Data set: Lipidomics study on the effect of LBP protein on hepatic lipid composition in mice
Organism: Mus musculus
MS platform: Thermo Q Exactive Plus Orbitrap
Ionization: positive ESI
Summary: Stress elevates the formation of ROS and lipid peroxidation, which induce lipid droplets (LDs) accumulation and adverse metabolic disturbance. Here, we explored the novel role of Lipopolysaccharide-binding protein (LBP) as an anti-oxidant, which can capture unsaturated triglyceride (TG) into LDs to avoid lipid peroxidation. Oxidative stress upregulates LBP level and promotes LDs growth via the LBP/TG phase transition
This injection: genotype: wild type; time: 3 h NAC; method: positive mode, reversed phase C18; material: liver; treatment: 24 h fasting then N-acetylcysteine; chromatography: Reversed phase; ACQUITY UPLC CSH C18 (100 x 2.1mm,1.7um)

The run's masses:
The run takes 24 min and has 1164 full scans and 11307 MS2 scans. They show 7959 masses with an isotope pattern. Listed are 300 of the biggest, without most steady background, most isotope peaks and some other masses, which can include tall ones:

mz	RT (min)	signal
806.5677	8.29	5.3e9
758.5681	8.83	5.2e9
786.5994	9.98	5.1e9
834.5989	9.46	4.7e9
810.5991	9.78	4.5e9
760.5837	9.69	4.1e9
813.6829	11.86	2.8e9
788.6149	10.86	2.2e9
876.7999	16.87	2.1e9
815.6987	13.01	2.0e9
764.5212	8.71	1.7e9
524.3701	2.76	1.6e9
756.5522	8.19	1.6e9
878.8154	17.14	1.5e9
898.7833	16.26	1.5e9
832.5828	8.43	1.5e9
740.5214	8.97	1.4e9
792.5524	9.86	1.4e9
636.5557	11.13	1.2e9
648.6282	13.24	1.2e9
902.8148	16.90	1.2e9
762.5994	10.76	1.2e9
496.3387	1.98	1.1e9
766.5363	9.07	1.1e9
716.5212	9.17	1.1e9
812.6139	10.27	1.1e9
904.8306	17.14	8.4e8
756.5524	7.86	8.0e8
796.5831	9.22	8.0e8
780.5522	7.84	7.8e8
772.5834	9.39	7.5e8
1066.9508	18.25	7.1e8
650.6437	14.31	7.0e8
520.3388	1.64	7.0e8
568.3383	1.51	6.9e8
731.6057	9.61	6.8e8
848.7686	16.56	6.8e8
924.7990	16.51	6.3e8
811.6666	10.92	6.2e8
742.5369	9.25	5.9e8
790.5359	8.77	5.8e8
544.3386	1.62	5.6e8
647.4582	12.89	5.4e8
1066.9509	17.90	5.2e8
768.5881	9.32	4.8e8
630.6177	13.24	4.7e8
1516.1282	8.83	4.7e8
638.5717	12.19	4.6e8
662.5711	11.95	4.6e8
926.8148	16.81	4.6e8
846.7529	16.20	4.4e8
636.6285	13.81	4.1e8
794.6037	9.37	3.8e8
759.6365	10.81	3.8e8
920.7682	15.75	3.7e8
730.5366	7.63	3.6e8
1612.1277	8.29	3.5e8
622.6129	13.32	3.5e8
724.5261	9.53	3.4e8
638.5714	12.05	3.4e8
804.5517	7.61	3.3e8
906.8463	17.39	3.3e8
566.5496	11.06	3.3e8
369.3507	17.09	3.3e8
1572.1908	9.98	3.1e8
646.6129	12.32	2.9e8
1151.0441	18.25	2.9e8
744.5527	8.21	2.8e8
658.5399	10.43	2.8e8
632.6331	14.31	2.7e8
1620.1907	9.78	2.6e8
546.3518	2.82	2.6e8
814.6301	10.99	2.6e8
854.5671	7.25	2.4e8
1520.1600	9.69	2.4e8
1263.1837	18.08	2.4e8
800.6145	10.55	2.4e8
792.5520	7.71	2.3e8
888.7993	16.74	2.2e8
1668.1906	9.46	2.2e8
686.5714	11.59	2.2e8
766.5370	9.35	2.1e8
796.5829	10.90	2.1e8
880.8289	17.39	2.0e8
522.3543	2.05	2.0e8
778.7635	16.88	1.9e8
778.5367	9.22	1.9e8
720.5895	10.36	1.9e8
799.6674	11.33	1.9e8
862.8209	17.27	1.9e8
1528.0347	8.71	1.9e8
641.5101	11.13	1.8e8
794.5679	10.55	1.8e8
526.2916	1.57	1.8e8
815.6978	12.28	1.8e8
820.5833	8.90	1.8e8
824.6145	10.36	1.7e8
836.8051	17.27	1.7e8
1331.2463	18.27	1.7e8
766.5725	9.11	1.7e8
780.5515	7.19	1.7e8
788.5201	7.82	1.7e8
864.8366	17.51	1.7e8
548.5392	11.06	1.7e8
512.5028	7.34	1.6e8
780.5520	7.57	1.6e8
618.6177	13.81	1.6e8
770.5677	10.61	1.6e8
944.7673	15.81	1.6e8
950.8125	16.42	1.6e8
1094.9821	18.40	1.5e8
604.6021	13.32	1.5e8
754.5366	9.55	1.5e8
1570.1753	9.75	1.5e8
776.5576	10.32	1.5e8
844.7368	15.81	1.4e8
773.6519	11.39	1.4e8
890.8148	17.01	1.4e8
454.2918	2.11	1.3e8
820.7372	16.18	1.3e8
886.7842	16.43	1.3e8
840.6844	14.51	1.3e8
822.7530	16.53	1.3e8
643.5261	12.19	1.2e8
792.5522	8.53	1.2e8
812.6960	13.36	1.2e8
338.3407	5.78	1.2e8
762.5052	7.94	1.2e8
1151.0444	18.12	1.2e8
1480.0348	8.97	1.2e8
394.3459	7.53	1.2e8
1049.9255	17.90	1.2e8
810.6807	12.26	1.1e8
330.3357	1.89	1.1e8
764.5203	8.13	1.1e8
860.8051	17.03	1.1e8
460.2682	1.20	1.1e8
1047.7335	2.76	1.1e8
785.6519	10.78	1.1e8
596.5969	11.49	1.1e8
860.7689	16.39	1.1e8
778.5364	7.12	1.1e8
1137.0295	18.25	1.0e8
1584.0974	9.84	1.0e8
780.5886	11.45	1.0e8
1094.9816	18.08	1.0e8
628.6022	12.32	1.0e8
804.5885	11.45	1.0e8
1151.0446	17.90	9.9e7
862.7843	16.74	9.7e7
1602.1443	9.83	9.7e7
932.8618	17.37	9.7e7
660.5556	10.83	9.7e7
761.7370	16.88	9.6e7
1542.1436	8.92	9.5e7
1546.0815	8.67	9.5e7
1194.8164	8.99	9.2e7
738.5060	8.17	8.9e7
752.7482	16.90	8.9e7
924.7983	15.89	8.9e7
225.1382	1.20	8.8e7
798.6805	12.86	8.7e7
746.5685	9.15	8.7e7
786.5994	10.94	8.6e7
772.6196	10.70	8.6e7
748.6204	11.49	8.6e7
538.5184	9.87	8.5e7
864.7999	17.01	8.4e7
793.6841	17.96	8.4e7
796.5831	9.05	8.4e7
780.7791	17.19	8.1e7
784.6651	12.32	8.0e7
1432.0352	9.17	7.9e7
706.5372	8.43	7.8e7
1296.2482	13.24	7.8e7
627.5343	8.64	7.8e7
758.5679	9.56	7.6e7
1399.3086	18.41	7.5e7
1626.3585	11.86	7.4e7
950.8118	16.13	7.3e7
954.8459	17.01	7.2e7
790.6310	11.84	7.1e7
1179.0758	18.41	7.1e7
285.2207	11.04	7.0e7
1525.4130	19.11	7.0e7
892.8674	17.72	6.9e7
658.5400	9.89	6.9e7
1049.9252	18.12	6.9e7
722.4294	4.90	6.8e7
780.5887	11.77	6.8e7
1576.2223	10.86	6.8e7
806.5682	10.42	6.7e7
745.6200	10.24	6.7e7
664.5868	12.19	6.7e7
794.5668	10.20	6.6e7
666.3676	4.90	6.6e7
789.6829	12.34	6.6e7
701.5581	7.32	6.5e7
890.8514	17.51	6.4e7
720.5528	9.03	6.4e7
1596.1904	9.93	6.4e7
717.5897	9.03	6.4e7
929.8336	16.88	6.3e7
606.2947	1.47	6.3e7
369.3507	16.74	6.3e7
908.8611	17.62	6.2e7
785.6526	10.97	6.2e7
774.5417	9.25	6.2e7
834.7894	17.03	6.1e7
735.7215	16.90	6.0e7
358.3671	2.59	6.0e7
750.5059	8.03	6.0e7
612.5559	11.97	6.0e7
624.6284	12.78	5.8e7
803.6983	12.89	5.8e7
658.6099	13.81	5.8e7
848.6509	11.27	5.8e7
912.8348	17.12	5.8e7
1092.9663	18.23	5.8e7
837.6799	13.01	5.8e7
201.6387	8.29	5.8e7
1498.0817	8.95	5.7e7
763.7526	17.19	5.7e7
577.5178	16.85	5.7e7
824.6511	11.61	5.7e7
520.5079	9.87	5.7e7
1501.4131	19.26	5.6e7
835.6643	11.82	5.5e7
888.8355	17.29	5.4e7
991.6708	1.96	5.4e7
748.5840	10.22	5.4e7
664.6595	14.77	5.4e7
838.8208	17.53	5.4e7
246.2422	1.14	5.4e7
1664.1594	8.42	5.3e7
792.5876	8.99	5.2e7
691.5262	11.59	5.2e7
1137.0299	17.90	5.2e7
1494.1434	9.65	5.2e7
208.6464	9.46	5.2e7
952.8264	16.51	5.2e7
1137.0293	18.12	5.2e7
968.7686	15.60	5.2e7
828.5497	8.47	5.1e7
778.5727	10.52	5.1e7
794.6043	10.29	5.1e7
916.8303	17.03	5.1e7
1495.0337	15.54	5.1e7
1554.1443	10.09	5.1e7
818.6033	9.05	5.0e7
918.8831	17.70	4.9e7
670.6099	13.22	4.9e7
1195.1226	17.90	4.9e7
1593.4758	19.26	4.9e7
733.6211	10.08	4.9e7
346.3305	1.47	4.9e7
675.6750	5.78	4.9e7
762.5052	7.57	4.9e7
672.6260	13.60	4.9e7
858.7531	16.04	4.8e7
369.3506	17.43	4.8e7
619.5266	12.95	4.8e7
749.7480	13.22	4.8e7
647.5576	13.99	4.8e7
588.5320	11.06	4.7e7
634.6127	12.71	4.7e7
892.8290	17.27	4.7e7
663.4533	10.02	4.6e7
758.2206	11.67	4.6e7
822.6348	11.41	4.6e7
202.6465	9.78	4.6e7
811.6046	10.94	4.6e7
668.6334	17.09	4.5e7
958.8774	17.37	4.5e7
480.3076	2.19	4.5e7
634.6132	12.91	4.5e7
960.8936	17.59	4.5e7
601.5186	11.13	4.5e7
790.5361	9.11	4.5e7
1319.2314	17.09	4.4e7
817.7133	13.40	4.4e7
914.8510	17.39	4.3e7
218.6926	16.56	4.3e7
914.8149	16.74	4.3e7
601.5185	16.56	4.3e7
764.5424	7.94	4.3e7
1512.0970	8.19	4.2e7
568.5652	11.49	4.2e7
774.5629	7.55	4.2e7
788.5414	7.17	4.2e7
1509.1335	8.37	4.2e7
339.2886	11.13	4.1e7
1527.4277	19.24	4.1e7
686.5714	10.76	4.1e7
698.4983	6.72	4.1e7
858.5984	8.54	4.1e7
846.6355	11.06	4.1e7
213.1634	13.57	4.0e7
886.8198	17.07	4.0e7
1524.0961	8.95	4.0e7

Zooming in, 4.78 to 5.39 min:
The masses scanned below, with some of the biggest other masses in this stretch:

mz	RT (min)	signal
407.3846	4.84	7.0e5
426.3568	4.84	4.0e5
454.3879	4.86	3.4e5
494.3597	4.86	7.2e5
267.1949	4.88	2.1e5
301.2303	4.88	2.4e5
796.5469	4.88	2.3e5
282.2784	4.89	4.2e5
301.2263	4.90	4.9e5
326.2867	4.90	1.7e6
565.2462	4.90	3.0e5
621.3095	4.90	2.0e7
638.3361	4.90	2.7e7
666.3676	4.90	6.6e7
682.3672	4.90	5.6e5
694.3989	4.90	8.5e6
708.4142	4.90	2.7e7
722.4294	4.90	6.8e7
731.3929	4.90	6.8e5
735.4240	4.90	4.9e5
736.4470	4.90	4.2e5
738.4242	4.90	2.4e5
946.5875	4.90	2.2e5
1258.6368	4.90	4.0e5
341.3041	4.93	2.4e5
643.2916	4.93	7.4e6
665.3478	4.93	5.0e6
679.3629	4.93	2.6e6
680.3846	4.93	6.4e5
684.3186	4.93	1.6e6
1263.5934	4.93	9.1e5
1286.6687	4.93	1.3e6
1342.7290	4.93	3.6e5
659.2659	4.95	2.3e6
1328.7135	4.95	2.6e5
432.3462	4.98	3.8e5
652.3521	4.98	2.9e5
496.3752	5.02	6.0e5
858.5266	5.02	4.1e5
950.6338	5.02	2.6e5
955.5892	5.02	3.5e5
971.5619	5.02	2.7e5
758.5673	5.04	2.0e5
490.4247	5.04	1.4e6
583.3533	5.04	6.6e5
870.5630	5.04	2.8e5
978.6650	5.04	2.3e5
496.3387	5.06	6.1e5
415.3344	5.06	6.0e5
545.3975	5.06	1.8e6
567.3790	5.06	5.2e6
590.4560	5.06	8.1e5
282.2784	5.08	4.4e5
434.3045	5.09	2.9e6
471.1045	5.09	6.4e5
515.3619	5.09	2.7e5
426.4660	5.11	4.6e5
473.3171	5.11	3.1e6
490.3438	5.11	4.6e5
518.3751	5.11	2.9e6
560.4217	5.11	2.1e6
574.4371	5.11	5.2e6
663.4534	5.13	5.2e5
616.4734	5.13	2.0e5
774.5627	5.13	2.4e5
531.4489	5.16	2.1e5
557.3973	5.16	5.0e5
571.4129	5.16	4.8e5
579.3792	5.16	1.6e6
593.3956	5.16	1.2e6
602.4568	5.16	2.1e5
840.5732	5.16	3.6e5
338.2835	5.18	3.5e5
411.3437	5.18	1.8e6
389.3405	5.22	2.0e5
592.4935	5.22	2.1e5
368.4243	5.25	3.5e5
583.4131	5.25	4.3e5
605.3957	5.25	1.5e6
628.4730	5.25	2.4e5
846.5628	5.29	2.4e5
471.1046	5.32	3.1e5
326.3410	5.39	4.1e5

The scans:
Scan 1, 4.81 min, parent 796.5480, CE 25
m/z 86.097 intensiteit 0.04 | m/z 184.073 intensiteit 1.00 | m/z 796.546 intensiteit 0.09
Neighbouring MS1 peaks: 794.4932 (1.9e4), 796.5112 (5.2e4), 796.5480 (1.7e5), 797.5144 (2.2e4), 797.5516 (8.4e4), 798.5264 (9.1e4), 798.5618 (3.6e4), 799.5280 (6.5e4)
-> Likely formula C44H78NO9P ([M+H]+, ion C44H79NO9P+). (p = 0.96). Class: Glycerophospholipids.
Assigned peaks: 796.546: precursor; 184.073: C5H15NO4P+

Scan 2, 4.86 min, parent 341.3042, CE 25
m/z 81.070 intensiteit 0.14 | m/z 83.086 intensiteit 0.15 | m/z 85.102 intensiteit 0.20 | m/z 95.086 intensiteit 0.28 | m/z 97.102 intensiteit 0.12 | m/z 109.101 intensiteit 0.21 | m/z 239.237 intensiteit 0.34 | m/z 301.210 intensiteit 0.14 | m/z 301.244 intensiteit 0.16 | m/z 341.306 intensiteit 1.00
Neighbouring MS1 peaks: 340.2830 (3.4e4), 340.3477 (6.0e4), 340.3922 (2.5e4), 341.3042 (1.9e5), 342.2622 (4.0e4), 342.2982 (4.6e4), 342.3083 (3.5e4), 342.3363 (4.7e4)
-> Ion formula C21H41O3+; adduct and structure open. (p = 0.95).
Assigned peaks: 341.306: precursor; 239.237: C16H31O+; 109.101: C8H13+; 97.102: C7H13+; 95.086: C7H11+; 85.102: C6H13+; 83.086: C6H11+; 81.070: C6H9+
Ranked candidates for C21H40O3 [M+H]+: Glycidyl stearate, CCCCCCCCCCCCCCCCCC(=O)OCC1CO1: 0.10; not listed: 0.90

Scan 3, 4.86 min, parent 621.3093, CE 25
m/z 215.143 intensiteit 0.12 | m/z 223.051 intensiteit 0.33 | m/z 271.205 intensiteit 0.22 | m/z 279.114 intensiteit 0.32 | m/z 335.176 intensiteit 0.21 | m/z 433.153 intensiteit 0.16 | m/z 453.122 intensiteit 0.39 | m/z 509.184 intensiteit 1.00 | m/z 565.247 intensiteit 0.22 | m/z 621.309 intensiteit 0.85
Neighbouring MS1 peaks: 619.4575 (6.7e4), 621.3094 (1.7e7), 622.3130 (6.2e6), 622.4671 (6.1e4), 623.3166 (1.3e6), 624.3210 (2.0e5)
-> Likely formula C33H50O7P2 ([M+H]+, ion C33H51O7P2+). (p = 0.96). Class: Benzene and substituted derivatives.
Assigned peaks: 621.309: precursor; 565.247: C29H43O7P2+ loss of C4H8; 509.184: C25H35O7P2+; 453.122: C21H27O7P2+; 433.153: C19H31O7P2+; 271.205: C19H27O+; 223.051: C11H12O3P+; 215.143: C15H19O+

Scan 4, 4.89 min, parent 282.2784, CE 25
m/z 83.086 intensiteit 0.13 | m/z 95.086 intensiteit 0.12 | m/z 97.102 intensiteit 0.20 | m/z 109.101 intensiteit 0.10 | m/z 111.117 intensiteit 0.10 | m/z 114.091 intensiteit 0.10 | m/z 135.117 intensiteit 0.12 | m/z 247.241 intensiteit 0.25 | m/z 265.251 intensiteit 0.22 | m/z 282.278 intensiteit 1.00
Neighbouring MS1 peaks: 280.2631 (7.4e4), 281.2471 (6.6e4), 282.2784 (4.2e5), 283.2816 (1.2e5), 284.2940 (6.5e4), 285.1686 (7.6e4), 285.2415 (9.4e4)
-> Ion formula C18H36NO+; adduct and structure open. (p = 1.00). Class: Fatty Acyls.
Assigned peaks: 282.278: precursor; 135.117: C10H15+; 114.091: C6H12NO+; 111.117: C8H15+; 109.101: C8H13+; 97.102: C7H13+; 95.086: C7H11+; 83.086: C6H11+

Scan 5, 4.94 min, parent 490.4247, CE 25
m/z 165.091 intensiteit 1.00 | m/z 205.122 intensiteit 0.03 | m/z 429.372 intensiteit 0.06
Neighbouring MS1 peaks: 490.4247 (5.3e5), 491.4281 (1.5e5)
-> Ion formula C31H56NO3+; adduct and structure open. (p = 0.96). Class: Prenol lipids.
Assigned peaks: 429.372: C29H49O2+ loss of C2H7NO; 165.091: C10H13O2+

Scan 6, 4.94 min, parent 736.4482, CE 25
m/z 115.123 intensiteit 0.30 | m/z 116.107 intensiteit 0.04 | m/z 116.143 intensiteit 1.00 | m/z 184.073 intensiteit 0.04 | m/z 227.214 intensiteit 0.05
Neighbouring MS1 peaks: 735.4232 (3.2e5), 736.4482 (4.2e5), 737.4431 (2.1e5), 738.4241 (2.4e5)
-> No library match. No formula scored well. Fragments with one fitting formula: 116.143 C7H18N+, 115.123 C6H15N2+.

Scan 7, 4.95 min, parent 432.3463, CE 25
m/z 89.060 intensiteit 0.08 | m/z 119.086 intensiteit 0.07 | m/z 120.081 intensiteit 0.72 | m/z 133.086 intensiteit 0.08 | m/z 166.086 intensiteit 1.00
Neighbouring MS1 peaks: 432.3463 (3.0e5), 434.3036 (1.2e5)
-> [M+H]+ of C27H45NO3; a weak lead is N-Stearoyl phenylalanine, CCCCCCCCCCCCCCCCCC(=O)NC(Cc1ccccc1)C(=O)O or something close to it. (p = 0.69). Class: Carboxylic acids and derivatives.
Assigned peaks: 166.086: C9H12NO2+; 120.081: C8H10N+; 119.086: C9H11+

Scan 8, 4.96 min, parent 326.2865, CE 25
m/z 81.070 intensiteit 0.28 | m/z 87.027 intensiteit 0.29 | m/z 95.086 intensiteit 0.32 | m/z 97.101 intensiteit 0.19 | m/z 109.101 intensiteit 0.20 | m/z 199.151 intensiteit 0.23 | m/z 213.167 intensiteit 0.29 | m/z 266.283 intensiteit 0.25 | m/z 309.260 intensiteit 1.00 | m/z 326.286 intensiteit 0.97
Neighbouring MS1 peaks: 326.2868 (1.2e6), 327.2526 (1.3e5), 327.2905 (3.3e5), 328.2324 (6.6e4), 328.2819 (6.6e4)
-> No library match. Ranked ion formulas (unconfirmed): C20H40NS+, score 0.71. The first would be C20H39NS as [M+H]+. If C20H40NS+: fragments: 309.260 C20H37S+, 213.167 C13H25S+, 109.101 C8H13+, 97.101 C7H13+, 95.086 C7H11+, 87.027 C4H7S+, 81.070 C6H9+. Precursor loses NH3 to 309.260.

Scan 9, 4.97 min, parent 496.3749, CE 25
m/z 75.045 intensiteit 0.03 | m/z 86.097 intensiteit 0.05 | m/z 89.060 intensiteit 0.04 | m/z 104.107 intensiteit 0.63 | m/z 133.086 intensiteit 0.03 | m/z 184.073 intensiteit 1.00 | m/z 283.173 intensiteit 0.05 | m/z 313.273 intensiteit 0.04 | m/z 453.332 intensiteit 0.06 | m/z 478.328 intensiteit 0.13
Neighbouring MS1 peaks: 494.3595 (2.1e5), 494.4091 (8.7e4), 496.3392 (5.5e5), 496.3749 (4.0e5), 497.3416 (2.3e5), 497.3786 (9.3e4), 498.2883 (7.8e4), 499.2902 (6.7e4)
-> Likely formula C25H54NO6P ([M+H]+, ion C25H55NO6P+). (p = 0.97) Class: Glycerophospholipids. The spectrum may be mixed.
Assigned peaks: 184.073: C5H15NO4P+; 104.107: C5H14NO+; 86.097: C5H12N+

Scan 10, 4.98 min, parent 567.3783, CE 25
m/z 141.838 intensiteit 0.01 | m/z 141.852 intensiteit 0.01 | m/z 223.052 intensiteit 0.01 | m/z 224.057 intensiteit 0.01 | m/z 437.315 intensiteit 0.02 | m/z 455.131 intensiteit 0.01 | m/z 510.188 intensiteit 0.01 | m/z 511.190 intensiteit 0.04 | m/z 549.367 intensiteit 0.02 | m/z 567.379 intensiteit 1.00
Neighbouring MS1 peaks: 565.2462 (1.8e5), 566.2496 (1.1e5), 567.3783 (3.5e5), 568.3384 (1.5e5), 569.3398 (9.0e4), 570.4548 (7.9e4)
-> Ion formula C29H56N2NaO5S+; adduct and structure open. Another ion of the same compound would help confirm this.

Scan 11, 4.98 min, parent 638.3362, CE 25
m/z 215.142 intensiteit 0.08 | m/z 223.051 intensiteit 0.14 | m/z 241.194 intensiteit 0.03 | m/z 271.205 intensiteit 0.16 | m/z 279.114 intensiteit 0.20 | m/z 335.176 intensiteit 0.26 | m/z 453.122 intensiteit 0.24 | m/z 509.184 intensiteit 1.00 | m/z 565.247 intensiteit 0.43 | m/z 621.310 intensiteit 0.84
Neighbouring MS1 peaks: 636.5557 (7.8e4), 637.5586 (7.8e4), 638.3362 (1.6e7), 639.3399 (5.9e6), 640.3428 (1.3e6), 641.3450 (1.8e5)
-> Appears at about the same time as scan 3, and the two masses fit one molecule, C33H50O7P2, as [M+H]+ there and [M+NH4]+ here. That would make the ion C33H54NO7P2+.
Assigned peaks: 621.310: C33H51O7P2+ loss of NH3; 565.247: C29H43O7P2+ loss of C4H11N; 509.184: C25H35O7P2+; 453.122: C21H27O7P2+; 279.114: C8H25O6P2+; 223.051: C11H12O3P+
Ranked candidates for C33H50O7P2 [M+NH4]+: CC(C)(C)c1ccc(OP2OCC3(CO2)COP(=O)(Oc2ccc(C(C)(C)C)cc2C(C)(C)C)OC3)c(C(C)(C)C)c1: 0.39; not listed: 0.61

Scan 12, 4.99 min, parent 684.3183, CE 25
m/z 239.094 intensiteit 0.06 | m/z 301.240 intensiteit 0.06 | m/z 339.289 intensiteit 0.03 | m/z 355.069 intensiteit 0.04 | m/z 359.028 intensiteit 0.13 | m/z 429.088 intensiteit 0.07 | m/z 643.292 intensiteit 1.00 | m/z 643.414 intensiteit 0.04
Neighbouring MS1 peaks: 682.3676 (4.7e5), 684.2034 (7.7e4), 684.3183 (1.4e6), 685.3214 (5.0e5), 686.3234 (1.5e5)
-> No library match. Ranked ion formulas (unconfirmed): C28H50N3O16+, score 0.22.

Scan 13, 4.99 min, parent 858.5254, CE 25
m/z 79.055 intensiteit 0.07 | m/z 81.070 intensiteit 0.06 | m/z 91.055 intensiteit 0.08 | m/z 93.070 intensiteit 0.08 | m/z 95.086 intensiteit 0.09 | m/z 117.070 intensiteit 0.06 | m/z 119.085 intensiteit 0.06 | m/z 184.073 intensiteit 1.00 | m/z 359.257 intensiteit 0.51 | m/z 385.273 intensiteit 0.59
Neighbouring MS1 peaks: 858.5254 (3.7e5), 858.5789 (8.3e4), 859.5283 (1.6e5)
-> Likely formula C48H76NO10P ([M+H]+, ion C48H77NO10P+). (p = 0.96). Class: Glycerophospholipids.
Assigned peaks: 184.073: C5H15NO4P+; 119.085: C9H11+; 117.070: C9H9+; 95.086: C7H11+; 93.070: C7H9+; 91.055: C7H7+; 81.070: C6H9+; 79.055: C6H7+

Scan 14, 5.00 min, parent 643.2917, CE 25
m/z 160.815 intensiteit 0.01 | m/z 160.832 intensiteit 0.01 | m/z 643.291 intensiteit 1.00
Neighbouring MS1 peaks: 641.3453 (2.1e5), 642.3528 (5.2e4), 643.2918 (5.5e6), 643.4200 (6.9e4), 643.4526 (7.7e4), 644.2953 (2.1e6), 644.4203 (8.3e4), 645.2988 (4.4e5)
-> Elutes with scan 3, and the two masses fit one molecule, C33H50O7P2, as [M+H]+ there and [M+Na]+ here. So this ion is probably C33H50NaO7P2+.

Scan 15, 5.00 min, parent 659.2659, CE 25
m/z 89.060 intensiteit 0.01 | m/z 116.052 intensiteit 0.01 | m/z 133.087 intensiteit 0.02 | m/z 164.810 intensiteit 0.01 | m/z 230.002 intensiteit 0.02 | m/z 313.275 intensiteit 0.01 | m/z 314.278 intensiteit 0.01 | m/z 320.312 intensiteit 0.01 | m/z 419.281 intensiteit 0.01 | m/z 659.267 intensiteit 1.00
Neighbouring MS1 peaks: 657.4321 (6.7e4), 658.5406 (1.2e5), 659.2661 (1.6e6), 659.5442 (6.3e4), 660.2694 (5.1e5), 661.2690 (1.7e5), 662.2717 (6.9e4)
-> Elutes with scan 3, and together they fit one molecule, C33H50O7P2, as [M+H]+ there and [M+K]+ here. So this ion is probably C33H50KO7P2+.

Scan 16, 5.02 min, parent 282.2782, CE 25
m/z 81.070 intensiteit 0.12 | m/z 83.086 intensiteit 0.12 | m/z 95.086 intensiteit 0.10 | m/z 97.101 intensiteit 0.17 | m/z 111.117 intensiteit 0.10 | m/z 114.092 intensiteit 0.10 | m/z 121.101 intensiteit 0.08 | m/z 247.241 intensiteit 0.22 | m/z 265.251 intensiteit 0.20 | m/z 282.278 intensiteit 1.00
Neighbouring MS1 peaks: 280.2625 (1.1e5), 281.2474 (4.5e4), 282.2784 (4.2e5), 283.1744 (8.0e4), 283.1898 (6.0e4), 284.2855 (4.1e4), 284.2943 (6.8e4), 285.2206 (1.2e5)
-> Ion formula C18H36NO+; adduct and structure open. (p = 1.00). Class: Fatty Acyls.
Assigned peaks: 282.278: precursor; 121.101: C9H13+; 114.092: C6H12NO+; 111.117: C8H15+; 97.101: C7H13+; 95.086: C7H11+; 83.086: C6H11+; 81.070: C6H9+

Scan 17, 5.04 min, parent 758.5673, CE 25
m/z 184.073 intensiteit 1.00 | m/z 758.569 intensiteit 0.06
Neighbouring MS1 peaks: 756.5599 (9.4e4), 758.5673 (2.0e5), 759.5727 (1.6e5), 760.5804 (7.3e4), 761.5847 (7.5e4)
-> [M+H]+ of PC 34:2, C42H80NO8P (rule-based lipid annotation). Sum composition; the individual chains are not resolved.
Assigned peaks: 758.569: precursor; 184.073: C5H15NO4P+

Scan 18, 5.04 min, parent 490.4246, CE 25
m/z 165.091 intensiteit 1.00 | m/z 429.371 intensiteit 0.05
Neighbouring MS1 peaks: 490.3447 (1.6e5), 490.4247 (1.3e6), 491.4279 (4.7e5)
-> Ion formula C31H56NO3+; adduct and structure open. (p = 0.96). Class: Prenol lipids.
Assigned peaks: 165.091: C10H13O2+

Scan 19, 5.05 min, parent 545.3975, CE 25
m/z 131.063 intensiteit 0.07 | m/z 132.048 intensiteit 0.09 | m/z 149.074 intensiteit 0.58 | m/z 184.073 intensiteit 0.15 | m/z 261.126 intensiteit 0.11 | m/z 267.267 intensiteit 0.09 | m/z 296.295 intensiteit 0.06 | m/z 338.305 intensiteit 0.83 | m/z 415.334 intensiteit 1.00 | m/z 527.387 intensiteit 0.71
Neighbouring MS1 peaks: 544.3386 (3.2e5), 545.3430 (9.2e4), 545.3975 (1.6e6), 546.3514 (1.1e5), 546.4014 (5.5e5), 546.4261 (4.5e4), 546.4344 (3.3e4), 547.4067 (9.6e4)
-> Elutes with scan 10, and the two masses fit one molecule, C29H56N2O5S, as [M+Na]+ there and [M+H]+ here. So this ion is probably C29H57N2O5S+.
Assigned peaks: 527.387: C29H55N2O4S+ loss of H2O; 338.305: C21H40NO2+; 296.295: C19H38NO+; 261.126: C11H21N2O3S+; 149.074: C5H13N2OS+; 132.048: C5H10NOS+; 131.063: C5H11N2S+
Ranked candidates for C29H56N2O5S [M+H]+: CCCCCCCCCCCCCCCCCC(=O)SCCNC(=O)CCNC(=O)C(O)C(C)(C)CO (in silico): 0.21; not listed: 0.79

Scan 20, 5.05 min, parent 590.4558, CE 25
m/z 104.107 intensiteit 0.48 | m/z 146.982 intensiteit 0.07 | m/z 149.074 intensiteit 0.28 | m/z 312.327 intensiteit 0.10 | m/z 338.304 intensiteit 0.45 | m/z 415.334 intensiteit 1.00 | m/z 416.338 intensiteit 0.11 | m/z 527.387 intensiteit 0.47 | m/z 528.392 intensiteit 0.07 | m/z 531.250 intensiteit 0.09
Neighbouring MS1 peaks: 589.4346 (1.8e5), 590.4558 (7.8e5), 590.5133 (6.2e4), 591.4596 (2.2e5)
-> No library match. No formula scored well. Fragments with one fitting formula: 104.107 C5H14NO+.

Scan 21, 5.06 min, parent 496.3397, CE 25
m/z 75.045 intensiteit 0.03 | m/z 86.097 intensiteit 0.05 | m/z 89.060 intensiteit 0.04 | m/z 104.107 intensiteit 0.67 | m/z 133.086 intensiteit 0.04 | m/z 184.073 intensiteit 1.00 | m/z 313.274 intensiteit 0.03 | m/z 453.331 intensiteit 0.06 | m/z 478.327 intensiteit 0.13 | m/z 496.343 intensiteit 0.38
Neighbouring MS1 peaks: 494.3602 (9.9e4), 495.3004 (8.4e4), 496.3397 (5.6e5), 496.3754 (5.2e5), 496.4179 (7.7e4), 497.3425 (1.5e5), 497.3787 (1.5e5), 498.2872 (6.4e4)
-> LPC 16:0, C24H50NO7P, [M+H]+ (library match). Compound class: lysophosphatidylcholine.
Assigned peaks: 496.343: precursor; 313.274: C19H37O3+; 184.073: C5H15NO4P+; 104.107: C5H14NO+; 86.097: C5H12N+

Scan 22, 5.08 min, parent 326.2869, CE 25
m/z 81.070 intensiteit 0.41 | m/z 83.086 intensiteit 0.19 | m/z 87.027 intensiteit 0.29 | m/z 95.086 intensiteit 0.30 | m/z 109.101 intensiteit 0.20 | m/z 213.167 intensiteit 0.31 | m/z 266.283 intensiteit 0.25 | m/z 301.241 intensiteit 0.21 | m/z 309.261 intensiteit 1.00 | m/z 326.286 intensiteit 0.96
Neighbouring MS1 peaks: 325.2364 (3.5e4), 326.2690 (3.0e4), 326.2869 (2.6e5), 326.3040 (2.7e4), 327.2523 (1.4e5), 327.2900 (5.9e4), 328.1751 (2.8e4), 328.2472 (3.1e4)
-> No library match. Ranked ion formulas (unconfirmed): C20H40NS+, score 0.67. The first would be C20H39NS as [M+H]+. If C20H40NS+: fragments: 309.261 C20H37S+, 213.167 C13H25S+, 109.101 C8H13+, 95.086 C7H11+, 87.027 C4H7S+, 83.086 C6H11+, 81.070 C6H9+. Precursor loses NH3 to 309.261.

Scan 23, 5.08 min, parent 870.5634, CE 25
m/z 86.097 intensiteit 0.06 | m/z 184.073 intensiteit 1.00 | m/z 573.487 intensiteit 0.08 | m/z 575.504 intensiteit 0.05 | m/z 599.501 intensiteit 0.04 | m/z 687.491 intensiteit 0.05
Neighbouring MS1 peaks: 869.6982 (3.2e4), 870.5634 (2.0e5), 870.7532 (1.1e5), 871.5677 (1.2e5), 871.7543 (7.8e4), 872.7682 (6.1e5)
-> A weak lead: PC 42:10;O, C50H80NO9P, [M+H]+. (p = 0.58).
Assigned peaks: 687.491: C45H68O3P+; 575.504: C37H67O4+; 573.487: C37H65O4+; 184.073: C5H15NO4P+; 86.097: C5H12N+

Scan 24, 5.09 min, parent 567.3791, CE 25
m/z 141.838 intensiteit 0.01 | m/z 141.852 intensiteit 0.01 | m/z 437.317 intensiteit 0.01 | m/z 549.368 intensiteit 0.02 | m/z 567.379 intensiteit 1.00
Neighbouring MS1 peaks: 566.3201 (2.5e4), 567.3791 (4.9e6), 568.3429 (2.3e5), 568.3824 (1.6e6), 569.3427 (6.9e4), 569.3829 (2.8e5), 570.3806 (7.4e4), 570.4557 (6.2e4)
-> Comes out with scan 19, and together they fit one molecule, C29H56N2O5S, as [M+H]+ there and [M+Na]+ here. So this ion is probably C29H56N2NaO5S+.

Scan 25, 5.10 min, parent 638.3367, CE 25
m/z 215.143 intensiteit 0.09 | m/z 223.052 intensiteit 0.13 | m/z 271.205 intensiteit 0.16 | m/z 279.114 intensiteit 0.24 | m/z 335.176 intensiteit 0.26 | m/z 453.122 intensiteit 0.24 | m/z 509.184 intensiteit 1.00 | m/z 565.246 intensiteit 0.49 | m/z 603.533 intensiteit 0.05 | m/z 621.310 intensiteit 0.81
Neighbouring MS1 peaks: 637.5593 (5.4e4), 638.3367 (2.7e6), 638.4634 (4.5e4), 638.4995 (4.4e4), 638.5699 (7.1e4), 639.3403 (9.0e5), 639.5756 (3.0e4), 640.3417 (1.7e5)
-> This mass peaks at the same time as that of scan 3, and the two masses fit one molecule, C33H50O7P2, as [M+H]+ there and [M+NH4]+ here. That would make the ion C33H54NO7P2+.
Assigned peaks: 621.310: C33H51O7P2+ loss of NH3; 565.246: C29H43O7P2+ loss of C4H11N; 509.184: C25H35O7P2+; 453.122: C21H27O7P2+; 335.176: C12H33O6P2+; 279.114: C8H25O6P2+; 271.205: C19H27O+; 223.052: C11H12O3P+; 215.143: C15H19O+
Ranked candidates for C33H50O7P2 [M+NH4]+: CC(C)(C)c1ccc(OP2OCC3(CO2)COP(=O)(Oc2ccc(C(C)(C)C)cc2C(C)(C)C)OC3)c(C(C)(C)C)c1: 0.39; not listed: 0.61

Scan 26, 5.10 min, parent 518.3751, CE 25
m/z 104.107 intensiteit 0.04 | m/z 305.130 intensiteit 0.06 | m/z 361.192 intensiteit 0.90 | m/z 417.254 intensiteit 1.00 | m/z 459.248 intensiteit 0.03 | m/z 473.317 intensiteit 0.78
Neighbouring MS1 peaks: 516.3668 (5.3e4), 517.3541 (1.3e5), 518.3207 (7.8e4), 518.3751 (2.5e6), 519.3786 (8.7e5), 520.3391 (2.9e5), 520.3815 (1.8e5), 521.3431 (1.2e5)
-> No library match. Ranked ion formulas (unconfirmed): C31H53NO3P+, score 0.28.

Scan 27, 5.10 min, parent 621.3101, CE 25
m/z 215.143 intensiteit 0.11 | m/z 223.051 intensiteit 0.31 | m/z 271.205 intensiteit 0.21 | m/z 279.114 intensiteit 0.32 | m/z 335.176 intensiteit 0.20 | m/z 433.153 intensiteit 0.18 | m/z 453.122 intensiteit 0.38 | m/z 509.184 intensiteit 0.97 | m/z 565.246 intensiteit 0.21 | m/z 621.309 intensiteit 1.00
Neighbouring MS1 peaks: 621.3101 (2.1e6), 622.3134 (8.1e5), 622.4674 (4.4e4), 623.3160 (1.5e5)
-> Likely formula C33H50O7P2 ([M+H]+, ion C33H51O7P2+). (p = 0.96). Class: Benzene and substituted derivatives.
Assigned peaks: 621.309: precursor; 565.246: C29H43O7P2+ loss of C4H8; 509.184: C25H35O7P2+; 453.122: C21H27O7P2+; 433.153: C19H31O7P2+; 335.176: C12H33O6P2+; 223.051: C11H12O3P+; 215.143: C15H19O+

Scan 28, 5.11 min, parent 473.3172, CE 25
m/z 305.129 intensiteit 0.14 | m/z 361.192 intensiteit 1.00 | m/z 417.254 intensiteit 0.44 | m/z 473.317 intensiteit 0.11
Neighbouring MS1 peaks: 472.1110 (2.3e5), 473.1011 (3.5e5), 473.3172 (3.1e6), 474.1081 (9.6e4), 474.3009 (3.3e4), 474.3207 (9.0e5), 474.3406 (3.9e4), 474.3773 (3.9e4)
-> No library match. Ranked ion formulas (unconfirmed): C31H41N2O2+, score 0.09.

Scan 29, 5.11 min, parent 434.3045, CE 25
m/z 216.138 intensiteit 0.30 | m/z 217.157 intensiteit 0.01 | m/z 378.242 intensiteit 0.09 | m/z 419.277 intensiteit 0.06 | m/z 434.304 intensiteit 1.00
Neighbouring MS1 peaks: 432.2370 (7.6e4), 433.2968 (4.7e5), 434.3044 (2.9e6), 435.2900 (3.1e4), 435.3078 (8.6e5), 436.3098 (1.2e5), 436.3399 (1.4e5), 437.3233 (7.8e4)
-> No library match. Ranked ion formulas (unconfirmed): C29H40NO2+, score 0.71. The first would be C29H39NO2 as [M+H]+. If C29H40NO2+: peaks explained: 378.242 C25H32NO2+, 216.138 C14H18NO+.

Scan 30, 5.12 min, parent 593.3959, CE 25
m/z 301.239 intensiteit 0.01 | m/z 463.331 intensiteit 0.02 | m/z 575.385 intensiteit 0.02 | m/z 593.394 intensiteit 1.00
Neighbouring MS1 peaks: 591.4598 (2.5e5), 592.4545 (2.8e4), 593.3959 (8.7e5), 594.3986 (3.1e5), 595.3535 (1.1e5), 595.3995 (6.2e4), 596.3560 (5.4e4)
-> Likely formula C31H58N2O5S ([M+Na]+, ion C31H58N2NaO5S+). Another ion of the same compound would help confirm this. (p = 0.76).
Assigned peaks: 593.394: precursor; 575.385: C31H56N2NaO4S+ loss of H2O; 301.239: C17H33O4+

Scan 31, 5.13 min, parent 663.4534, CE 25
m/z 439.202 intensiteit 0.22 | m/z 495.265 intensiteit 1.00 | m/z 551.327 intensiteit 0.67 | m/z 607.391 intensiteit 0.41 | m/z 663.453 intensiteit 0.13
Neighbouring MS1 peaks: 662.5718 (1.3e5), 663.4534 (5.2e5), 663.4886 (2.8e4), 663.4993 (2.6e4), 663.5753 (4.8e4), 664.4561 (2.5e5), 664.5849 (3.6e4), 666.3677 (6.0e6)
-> Putatively Tris(2,4-di-tert-butylphenyl)phosphate (C42H63O4P, [M+H]+): CC(C)(C)c1ccc(OP(=O)(Oc2ccc(C(C)(C)C)cc2C(C)(C)C)Oc2ccc(C(C)(C)C)cc2C(C)(C)C)c(C(C)(C)C)c1. (Organic acids and derivatives > Organic phosphoric acids and derivatives).
Assigned peaks: 663.453: precursor; 607.391: C38H56O4P+ loss of C4H8; 551.327: C34H48O4P+; 495.265: C30H40O4P+; 439.202: C26H32O4P+

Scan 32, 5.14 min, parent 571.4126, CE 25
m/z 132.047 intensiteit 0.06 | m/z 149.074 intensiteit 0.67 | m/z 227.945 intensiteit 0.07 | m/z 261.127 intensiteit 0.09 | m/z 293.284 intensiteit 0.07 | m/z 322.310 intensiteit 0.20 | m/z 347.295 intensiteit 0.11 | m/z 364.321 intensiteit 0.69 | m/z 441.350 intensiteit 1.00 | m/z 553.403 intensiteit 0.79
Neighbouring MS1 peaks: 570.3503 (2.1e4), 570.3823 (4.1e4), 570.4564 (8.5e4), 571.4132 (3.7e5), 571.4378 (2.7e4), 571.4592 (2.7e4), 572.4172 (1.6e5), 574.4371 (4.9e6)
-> Appears at about the same time as scan 30, and the two masses fit one molecule, C31H58N2O5S, as [M+Na]+ there and [M+H]+ here. The ion is then C31H59N2O5S+.
Assigned peaks: 553.403: C31H57N2O4S+ loss of H2O; 364.321: C23H42NO2+; 347.295: C23H39O2+; 322.310: C21H40NO+; 293.284: C20H37O+; 261.127: C11H21N2O3S+; 149.074: C5H13N2OS+; 132.047: C5H10NOS+
Ranked candidates for C31H58N2O5S [M+H]+: CCCCCCCCC=CCCCCCCCCCC(=O)SCCNC(=O)CCNC(=O)C(O)C(C)(C)CO (in silico): 0.16; not listed: 0.84

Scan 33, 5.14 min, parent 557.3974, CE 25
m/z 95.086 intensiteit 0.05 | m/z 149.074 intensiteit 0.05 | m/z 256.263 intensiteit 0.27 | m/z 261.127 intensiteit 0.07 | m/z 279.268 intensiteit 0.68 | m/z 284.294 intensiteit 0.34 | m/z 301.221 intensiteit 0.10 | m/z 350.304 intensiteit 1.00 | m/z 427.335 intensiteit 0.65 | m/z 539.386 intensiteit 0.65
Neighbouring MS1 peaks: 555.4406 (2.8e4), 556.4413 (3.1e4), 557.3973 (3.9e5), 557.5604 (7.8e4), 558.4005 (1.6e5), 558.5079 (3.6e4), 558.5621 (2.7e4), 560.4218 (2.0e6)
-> Best ion formula, uncertain: C30H57N2O5S+. (p = 0.68).
Assigned peaks: 301.221: C17H33O2S+; 284.294: C18H38NO+; 279.268: C19H35O+; 256.263: C16H34NO+; 149.074: C5H13N2OS+; 95.086: C7H11+

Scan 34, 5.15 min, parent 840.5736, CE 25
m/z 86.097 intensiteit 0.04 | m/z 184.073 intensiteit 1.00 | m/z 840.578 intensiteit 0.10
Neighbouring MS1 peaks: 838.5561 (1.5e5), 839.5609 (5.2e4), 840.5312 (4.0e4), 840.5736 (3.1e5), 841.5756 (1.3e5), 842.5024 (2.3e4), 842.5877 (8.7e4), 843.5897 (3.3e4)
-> Best ion formula, uncertain: C46H83NO10P+. A better scan would help confirm this. (p = 0.79).
Assigned peaks: 840.578: precursor; 184.073: C5H15NO4P+
Ranked candidates for C46H83NO10P [M+H]+: CCCCCC=CCC1OC1CCCCCCCC(=O)OC(COC(=O)CCCCCCCCCCc1oc(CCC)c(C)c1C)COP(=O)(O)OCC[N+](C)(C)C: 0.03; CCCCCC=CCC1OC1CCCCCCCC(=O)OC(COC(=O)CCCCCCCCc1oc(CCCCC)c(C)c1C)COP(=O)(O)OCC[N+](C)(C)C: 0.03; CCCCCC=CCC1OC1CCCCCCCC(=O)OCC(COP(=O)(O)OCC[N+](C)(C)C)OC(=O)CCCCCCCCCCc1oc(CCC)c(C)c1C: 0.03; not listed: 0.91

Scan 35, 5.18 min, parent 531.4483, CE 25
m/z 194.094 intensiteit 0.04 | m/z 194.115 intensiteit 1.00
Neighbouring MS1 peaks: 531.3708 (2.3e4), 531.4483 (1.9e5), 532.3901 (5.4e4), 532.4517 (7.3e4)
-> Best ion formula, uncertain: C33H59N2O3+. Another ion of the same compound would help confirm this. Much of the strong signal is not assigned to this ion.

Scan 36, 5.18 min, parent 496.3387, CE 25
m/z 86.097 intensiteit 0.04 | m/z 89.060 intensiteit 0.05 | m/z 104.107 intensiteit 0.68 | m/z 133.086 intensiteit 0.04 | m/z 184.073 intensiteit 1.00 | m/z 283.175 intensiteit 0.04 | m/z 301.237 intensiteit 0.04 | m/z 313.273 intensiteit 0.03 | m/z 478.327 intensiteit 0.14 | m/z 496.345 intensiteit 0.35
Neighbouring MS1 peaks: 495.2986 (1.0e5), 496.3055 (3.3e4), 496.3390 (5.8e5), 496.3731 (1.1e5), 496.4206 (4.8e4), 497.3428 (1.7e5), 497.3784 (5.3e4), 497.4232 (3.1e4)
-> Level 3: LPC 16:0 | C24H50NO7P | [M+H]+.
Assigned peaks: 496.345: precursor; 184.073: C5H15NO4P+; 104.107: C5H14NO+; 86.097: C5H12N+

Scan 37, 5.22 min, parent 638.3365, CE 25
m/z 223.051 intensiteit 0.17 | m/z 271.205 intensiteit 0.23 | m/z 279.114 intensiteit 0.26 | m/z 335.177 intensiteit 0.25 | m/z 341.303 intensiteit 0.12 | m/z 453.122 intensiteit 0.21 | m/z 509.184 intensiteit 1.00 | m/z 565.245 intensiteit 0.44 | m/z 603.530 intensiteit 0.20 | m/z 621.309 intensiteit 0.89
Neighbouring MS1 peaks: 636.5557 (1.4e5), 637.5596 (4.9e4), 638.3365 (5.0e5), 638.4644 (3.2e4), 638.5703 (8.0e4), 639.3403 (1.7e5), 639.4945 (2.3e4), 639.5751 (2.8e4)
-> This mass peaks at the same time as that of scan 3, and the two masses fit one molecule, C33H50O7P2, as [M+H]+ there and [M+NH4]+ here. That would make the ion C33H54NO7P2+.
Assigned peaks: 621.309: C33H51O7P2+ loss of NH3; 509.184: C25H35O7P2+; 453.122: C21H27O7P2+; 335.177: C19H28O3P+; 223.051: C11H12O3P+

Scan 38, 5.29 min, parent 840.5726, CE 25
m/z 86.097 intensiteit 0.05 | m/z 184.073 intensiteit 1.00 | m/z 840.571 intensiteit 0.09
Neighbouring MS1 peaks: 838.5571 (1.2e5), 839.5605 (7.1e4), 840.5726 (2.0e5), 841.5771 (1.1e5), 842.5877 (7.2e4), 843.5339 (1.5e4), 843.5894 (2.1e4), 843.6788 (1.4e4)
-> A weak lead: PS 40:4, C46H82NO10P, [M+H]+. The call may need more than this one scan. (p = 0.63).
Assigned peaks: 840.571: precursor; 184.073: C5H15NO4P+; 86.097: C5H12N+

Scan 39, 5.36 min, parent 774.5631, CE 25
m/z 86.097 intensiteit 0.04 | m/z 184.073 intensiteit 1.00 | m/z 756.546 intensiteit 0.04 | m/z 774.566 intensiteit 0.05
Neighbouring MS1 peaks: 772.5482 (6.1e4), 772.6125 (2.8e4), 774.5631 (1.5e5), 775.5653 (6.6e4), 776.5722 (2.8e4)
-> Likely formula C42H80NO9P ([M+H]+, ion C42H81NO9P+). (p = 0.84). Class: Glycerophospholipids.
Assigned peaks: 774.566: precursor; 184.073: C5H15NO4P+

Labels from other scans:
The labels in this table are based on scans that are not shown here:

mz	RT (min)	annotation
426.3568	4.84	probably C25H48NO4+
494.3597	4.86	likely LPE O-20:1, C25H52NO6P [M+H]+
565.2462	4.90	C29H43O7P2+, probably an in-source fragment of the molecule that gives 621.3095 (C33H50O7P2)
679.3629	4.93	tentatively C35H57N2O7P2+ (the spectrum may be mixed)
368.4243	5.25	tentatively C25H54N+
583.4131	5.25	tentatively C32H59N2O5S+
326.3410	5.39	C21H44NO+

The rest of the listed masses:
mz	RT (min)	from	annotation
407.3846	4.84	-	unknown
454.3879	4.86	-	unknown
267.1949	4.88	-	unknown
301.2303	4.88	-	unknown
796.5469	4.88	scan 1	probably C44H78NO9P [M+H]+
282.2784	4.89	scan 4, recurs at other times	C18H36NO+ (perhaps background, or a peak's tail)
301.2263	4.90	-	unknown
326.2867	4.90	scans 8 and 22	unknown
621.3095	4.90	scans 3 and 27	probably C33H50O7P2 [M+H]+
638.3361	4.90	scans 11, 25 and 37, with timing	probably [M+NH4]+ of the molecule that gives 621.3095 (C33H50O7P2)
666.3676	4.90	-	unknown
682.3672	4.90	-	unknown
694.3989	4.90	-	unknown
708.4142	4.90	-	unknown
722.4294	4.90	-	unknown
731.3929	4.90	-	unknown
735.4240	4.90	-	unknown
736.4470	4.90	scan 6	unknown
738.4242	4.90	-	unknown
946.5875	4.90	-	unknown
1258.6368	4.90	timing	probably [2M+NH4]+ of the molecule that gives 621.3095 (C33H50O7P2)
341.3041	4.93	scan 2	C21H41O3+
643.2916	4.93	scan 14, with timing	probably [M+Na]+ of the molecule that gives 621.3095 (C33H50O7P2)
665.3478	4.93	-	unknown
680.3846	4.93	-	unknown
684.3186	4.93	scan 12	unknown
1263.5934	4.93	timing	probably [2M+Na]+ of the molecule that gives 621.3095 (C33H50O7P2)
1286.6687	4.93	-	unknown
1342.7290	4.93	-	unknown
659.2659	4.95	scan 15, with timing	probably [M+K]+ of the molecule that gives 621.3095 (C33H50O7P2)
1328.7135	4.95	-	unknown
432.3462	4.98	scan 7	tentatively N-Stearoyl phenylalanine or an isomer, C27H45NO3 [M+H]+
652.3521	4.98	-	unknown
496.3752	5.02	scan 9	probably C25H54NO6P [M+H]+ (the spectrum may be mixed)
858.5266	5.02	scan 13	probably C48H76NO10P [M+H]+
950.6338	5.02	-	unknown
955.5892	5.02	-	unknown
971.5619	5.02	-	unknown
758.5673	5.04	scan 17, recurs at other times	PC 34:2, C42H80NO8P [M+H]+ (perhaps background, or a peak's tail)
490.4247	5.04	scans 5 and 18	C31H56NO3+
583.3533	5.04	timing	probably [M+K]+ of the molecule that gives 545.3975 (C29H56N2O5S)
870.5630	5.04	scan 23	tentatively PC 42:10;O, C50H80NO9P [M+H]+
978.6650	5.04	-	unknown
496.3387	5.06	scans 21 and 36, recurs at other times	putatively LPC 16:0, C24H50NO7P [M+H]+ (perhaps background, or a peak's tail)
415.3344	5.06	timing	probably an in-source fragment of the molecule that gives 545.3975 (C29H56N2O5S)
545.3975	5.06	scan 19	probably C29H56N2O5S [M+H]+
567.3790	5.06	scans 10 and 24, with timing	probably [M+Na]+ of the molecule that gives 545.3975 (C29H56N2O5S)
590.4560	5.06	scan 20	unknown
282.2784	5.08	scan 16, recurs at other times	C18H36NO+ (perhaps background, or a peak's tail)
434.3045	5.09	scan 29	unknown
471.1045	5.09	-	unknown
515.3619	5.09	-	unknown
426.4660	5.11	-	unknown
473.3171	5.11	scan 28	unknown
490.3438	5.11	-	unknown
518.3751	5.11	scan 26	unknown
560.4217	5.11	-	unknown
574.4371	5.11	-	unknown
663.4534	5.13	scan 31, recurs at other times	putatively Tris(2,4-di-tert-butylphenyl)phosphate, C42H63O4P [M+H]+, usually a lab contaminant (perhaps background, or a peak's tail)
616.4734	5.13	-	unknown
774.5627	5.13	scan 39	probably C42H80NO9P [M+H]+
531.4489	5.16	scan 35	tentatively C33H59N2O3+ (the spectrum may be mixed)
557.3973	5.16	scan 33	tentatively C30H57N2O5S+
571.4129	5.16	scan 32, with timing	probably [M+H]+ of the molecule that gives 593.3956 (C31H58N2O5S)
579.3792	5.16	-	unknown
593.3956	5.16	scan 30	probably C31H58N2O5S [M+Na]+
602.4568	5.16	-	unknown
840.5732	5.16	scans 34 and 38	tentatively PS 40:4, C46H82NO10P [M+H]+
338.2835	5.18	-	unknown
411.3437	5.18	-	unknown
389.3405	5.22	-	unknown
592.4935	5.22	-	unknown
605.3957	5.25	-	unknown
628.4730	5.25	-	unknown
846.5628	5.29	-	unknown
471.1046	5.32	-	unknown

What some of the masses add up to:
- At 4.90 min, 7 masses probably come from one molecule, C33H50O7P2: 621.3095 [M+H]+, 643.2916 [M+Na]+, 638.3361 [M+NH4]+, 659.2659 [M+K]+, 1263.5934 [2M+Na]+, 1258.6368 [2M+NH4]+ and 565.2462 fragment.
- At 5.06 min, 4 masses probably come from one molecule, C29H56N2O5S: 545.3975 [M+H]+, 567.3790 [M+Na]+, 583.3533 [M+K]+ and 415.3344 fragment.
- At 5.16 min, 2 masses probably come from one molecule, C31H58N2O5S: 593.3956 [M+Na]+ and 571.4129 [M+H]+.